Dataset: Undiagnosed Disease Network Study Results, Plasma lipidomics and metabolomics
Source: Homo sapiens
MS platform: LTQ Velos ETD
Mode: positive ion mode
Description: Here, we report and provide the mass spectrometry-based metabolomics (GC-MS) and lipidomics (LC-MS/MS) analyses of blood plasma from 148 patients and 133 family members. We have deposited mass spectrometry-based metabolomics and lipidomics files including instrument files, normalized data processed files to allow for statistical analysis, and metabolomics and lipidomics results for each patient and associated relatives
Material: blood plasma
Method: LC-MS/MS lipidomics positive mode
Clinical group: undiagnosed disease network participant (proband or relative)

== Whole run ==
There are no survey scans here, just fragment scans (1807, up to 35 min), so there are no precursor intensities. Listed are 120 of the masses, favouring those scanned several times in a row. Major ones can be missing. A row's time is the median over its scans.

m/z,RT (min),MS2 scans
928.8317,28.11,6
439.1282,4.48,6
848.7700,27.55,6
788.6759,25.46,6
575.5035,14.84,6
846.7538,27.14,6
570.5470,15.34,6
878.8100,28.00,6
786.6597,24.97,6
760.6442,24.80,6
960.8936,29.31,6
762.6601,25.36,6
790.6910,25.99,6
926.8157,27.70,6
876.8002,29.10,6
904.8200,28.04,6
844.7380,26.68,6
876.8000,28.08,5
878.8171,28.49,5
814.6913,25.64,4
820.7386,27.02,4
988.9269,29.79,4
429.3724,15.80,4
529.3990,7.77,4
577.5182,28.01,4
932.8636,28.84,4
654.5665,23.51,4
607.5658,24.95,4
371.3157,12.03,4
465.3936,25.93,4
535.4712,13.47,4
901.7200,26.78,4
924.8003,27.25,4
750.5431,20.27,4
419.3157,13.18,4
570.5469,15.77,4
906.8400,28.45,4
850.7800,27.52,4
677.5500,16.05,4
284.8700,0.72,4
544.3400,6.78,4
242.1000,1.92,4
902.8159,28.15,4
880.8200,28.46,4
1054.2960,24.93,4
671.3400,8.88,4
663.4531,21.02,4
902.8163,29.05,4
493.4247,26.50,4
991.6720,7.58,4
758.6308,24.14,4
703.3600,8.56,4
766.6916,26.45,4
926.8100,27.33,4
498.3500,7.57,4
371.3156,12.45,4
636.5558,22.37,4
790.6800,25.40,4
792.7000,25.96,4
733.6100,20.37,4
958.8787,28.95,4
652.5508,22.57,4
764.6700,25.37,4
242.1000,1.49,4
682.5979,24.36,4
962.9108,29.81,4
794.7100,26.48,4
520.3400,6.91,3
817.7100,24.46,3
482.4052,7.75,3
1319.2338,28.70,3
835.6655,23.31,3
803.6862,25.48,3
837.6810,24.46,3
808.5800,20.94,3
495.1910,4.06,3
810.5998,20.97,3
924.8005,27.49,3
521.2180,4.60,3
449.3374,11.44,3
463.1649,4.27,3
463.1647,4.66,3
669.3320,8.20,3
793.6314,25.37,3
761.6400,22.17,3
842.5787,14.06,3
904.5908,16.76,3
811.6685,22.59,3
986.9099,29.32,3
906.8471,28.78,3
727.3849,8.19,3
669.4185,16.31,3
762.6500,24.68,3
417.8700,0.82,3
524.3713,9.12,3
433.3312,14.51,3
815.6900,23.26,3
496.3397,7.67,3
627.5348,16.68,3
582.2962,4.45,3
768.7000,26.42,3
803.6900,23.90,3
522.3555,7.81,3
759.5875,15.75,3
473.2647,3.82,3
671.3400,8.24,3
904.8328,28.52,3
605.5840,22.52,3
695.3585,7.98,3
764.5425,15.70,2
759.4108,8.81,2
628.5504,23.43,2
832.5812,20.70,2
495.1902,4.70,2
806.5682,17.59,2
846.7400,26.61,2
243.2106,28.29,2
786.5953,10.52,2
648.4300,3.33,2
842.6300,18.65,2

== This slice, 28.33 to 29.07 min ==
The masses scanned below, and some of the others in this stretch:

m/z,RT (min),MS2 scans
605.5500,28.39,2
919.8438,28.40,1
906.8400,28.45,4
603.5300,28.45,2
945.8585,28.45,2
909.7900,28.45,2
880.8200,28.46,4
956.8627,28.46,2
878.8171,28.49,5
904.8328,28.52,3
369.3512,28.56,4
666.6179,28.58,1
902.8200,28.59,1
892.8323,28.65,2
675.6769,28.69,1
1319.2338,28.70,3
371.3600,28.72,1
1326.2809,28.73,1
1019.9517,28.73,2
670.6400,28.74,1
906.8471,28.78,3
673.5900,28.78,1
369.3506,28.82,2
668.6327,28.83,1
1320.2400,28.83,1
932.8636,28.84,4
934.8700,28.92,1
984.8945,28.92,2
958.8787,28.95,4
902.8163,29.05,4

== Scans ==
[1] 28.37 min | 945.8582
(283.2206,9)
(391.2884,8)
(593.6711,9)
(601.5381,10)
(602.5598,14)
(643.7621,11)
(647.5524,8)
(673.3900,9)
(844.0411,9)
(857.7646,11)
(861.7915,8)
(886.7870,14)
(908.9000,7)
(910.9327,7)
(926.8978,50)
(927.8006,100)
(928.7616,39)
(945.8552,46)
Precursor loses C3H9N to 886.7870. Best ion formula, uncertain: C59H113N2O6+. Another ion of the same compound would help confirm this. Much of the strong signal is not assigned to this ion.

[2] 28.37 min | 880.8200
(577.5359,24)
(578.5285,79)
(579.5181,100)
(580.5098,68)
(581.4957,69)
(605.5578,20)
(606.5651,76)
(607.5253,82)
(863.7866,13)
Best ion formula, uncertain: C55H108NO6+. The selected precursor is its M+2 isotope peak.

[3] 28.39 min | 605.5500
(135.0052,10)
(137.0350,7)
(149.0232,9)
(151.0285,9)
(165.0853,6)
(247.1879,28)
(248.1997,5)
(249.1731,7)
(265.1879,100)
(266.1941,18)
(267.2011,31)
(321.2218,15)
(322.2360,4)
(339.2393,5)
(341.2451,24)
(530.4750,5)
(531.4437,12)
Composition C39H73O4+; not identified further. A better scan would help confirm this. Much of the strong signal is not assigned to this ion.

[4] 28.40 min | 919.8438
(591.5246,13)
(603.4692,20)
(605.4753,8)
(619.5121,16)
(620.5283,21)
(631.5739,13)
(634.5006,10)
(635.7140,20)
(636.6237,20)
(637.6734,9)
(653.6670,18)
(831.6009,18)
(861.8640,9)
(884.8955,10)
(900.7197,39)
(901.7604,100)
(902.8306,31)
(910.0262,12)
Best ion formula, uncertain: C57H111N2O6+. Another ion of the same compound would help confirm this.

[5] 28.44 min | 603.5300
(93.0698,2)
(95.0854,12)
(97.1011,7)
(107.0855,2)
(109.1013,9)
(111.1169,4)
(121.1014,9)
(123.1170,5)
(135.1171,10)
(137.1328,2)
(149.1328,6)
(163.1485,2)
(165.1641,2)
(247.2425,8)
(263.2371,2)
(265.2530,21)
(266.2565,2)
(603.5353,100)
Small ions: 135.1171 C10H15+, 121.1014 C9H13+, 109.1013 C8H13+, 97.1011 C7H13+, 95.0854 C7H11+.

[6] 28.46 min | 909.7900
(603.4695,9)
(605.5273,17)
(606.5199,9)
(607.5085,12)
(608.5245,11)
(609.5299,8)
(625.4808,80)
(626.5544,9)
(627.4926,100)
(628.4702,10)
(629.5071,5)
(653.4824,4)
Composition C57H106NaO6+; not identified further. Confidence 0.94. Likely class: Glycerolipids. A better scan would help confirm this.

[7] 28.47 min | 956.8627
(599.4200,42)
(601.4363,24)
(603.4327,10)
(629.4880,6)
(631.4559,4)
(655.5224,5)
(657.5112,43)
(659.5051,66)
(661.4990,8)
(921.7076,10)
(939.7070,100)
Best ion formula, uncertain: C61H114NO6+. Much of the strong signal is not assigned to this ion.

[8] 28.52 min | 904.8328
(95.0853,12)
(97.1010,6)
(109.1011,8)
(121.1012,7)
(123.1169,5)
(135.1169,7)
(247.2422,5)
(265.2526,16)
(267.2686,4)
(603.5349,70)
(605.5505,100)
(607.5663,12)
Level 3: TG 54:2 | C57H106O6 | [M+NH4]+.

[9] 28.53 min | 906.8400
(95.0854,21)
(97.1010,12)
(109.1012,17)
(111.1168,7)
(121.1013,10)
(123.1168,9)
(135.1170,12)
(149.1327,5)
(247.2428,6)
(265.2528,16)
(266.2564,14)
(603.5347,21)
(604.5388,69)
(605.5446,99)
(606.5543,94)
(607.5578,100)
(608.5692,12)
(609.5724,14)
Best ion formula, uncertain: C57H110NO6+. The selected precursor is its M+2 isotope peak.

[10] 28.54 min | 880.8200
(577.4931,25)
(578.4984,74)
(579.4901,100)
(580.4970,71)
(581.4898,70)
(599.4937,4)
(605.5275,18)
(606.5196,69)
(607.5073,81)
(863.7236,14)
Best ion formula, uncertain: C55H108NO6+. The selected precursor is its M+2 isotope peak.

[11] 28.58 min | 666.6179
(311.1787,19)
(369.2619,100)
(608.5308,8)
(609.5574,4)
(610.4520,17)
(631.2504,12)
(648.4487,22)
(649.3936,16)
Best ion formula, uncertain: C45H80NO2+. A better scan would help confirm this. Much of the strong signal is not assigned to this ion.

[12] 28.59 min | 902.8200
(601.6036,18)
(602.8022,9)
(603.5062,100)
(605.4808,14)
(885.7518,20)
Best ion formula, uncertain: C57H108NO6+. Much of the strong signal is not assigned to this ion.

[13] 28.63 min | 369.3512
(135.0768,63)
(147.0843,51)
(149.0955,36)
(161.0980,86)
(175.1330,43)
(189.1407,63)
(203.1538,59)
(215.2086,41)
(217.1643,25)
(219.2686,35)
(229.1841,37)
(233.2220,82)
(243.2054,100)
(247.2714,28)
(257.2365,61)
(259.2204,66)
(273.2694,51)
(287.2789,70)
Best ion formula, uncertain: C27H45+. A better scan would help confirm this. Much of the strong signal is not assigned to this ion.

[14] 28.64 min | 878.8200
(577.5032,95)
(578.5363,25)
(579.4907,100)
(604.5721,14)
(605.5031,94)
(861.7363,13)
Best ion formula, uncertain: C55H108NO6+.

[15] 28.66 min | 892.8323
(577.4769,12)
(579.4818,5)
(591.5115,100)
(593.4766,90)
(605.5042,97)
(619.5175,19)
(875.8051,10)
Best ion formula, uncertain: C56H110NO6+. Much of the strong signal is not assigned to this ion.

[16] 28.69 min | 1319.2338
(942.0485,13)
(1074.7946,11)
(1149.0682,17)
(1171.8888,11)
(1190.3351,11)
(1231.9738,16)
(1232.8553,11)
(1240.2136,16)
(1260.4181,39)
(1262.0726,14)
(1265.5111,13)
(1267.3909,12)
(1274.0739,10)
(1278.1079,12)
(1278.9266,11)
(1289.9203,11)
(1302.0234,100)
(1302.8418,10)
Best ion formula, uncertain: C90H160NO4+. Another ion of the same compound would help confirm this.

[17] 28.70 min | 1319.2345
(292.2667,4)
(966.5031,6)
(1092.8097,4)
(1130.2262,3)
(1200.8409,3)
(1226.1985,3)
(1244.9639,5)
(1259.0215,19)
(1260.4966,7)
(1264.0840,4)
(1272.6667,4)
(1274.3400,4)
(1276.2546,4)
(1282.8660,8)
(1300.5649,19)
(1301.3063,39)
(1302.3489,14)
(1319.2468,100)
Best ion formula, uncertain: C90H160NO4+. Another ion of the same compound would help confirm this.

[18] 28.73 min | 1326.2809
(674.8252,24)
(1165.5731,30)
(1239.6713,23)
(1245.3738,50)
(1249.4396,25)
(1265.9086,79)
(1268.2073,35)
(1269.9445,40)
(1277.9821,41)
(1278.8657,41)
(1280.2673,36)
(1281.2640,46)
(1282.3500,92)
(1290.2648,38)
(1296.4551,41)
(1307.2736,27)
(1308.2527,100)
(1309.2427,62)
Precursor loses 2 H2O to 1290.2648, CH3NO to 1281.2640.

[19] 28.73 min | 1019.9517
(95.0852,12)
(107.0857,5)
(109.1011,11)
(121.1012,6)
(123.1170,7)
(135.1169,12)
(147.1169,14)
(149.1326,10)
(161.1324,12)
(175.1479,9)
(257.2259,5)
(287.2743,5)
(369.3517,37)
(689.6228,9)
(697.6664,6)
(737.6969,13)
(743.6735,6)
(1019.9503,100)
Ion C72H123O2+, likely [M+H]+ of C72H122O2; structure open. A better scan would help confirm this. Confidence 0.71.
Structure candidates for C72H122O2 [M+H]+, most likely first: CC(C)CCCC(C)C1CCC2C3CC=C4CC(CCCCCCCCC=CCCCCCCCC(=O)OC5CCC6(C)C(=CCC7C6CCC6(C)C(C(C)CCCC(C)C)CCC76)C5)CCC4(C)C3CCC12C, p=0.25; none of these, p=0.75

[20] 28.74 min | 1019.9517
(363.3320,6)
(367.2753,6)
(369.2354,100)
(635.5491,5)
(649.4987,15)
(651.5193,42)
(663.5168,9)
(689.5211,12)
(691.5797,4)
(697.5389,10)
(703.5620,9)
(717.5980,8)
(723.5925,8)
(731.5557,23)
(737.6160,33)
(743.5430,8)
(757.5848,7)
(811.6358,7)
Best ion formula, uncertain: C72H123O2+. A better scan would help confirm this. Much of the strong signal is not assigned to this ion.

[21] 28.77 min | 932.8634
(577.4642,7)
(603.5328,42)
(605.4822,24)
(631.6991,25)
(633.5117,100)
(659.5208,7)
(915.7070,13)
Best ion formula, uncertain: C59H114NO6+. Much of the strong signal is not assigned to this ion.

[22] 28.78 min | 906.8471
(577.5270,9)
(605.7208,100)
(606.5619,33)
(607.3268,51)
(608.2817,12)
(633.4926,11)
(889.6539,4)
Best ion formula, uncertain: C57H112NO6+.

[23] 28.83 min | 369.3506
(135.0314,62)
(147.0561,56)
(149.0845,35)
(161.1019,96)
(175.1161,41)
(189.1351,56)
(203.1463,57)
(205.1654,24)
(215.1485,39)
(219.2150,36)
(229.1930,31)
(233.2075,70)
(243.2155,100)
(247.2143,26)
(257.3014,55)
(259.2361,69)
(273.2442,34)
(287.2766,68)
Best ion formula, uncertain: C27H45+. A better scan would help confirm this. Much of the strong signal is not assigned to this ion.

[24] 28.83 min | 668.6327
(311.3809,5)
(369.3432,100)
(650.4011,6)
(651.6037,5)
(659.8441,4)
Composition C45H82NO2+; not identified further. A better scan would help confirm this. Much of the strong signal is not assigned to this ion.

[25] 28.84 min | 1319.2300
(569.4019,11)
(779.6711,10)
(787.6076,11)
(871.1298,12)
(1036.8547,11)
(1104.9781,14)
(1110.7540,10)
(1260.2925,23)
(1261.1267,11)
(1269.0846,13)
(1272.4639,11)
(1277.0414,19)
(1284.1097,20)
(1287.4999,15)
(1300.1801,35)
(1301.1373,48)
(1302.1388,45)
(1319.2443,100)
Best ion formula, uncertain: C90H160NO4+. Another ion of the same compound would help confirm this.

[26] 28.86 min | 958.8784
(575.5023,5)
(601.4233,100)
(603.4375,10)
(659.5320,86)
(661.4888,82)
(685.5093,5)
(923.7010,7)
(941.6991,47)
Best ion formula, uncertain: C61H116NO6+. Much of the strong signal is not assigned to this ion.

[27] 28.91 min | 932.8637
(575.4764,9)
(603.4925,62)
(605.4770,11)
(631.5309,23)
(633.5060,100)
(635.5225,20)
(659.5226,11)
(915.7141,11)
Composition C59H114NO6+; not identified further. A better scan would help confirm this. Much of the strong signal is not assigned to this ion.

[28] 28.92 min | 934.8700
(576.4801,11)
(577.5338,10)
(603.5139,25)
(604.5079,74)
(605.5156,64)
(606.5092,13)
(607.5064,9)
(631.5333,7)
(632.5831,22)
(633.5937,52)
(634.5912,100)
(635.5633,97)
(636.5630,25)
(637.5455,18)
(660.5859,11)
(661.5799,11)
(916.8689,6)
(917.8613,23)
Composition C59H114NO6+; not identified further. Confidence 0.94. Likely class: Glycerolipids. The selected precursor is its M+2 isotope peak.

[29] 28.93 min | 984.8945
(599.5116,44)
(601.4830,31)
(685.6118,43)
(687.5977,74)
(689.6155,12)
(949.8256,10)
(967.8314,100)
Composition C63H118NO6+; not identified further.

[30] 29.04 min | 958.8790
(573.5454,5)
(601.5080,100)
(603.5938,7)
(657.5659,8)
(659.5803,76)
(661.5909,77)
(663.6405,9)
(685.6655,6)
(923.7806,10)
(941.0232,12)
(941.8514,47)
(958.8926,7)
Precursor loses NH3 to 941.8514. Best ion formula, uncertain: C61H116NO6+. A better scan would help confirm this.

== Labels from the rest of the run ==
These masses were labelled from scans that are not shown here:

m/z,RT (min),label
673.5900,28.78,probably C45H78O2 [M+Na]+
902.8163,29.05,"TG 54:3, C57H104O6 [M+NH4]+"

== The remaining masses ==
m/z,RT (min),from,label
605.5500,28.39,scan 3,probably C39H73O4+ (the spectrum may be mixed)
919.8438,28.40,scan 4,tentatively C57H111N2O6+
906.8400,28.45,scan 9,perhaps an isotope peak of C57H110NO6+
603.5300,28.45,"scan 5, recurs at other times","unknown (perhaps background, or a peak's tail)"
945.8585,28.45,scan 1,tentatively C59H113N2O6+ (the spectrum may be mixed)
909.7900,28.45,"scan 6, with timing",probably [M+Na]+ of the molecule that gives 904.8328 (TG 54:2)
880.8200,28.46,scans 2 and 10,perhaps an isotope peak of C55H108NO6+
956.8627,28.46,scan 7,tentatively C61H114NO6+ (the spectrum may be mixed)
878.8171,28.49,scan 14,tentatively C55H108NO6+
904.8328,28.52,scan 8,"TG 54:2, C57H106O6 [M+NH4]+"
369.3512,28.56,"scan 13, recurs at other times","tentatively C27H45+ (the spectrum may be mixed) (perhaps background, or a peak's tail)"
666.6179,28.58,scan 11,tentatively C45H80NO2+ (the spectrum may be mixed)
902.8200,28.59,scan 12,tentatively C57H108NO6+ (the spectrum may be mixed)
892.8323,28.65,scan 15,tentatively C56H110NO6+ (the spectrum may be mixed)
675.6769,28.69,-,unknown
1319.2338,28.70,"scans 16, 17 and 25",tentatively C90H160NO4+
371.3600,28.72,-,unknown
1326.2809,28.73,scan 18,unknown
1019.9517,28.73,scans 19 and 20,probably C72H122O2 [M+H]+
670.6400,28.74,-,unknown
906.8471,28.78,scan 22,tentatively C57H112NO6+
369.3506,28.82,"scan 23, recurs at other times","tentatively C27H45+ (the spectrum may be mixed) (perhaps background, or a peak's tail)"
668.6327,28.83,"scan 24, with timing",probably [M+NH4]+ of the molecule that gives 673.5900 (C45H78O2)
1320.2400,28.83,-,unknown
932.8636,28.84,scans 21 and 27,tentatively C59H114NO6+ (the spectrum may be mixed)
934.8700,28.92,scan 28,perhaps an isotope peak of C59H114NO6+
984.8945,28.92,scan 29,probably C63H118NO6+
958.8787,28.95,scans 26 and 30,tentatively C61H116NO6+ (the spectrum may be mixed)

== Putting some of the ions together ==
- At 28.52 min, 2 masses probably come from one molecule, TG 54:2 (C57H106O6): 904.8328 [M+NH4]+ and 909.7900 [M+Na]+.
- At 28.78 min, 2 masses probably come from one molecule, C45H78O2: 673.5900 [M+Na]+ and 668.6327 [M+NH4]+.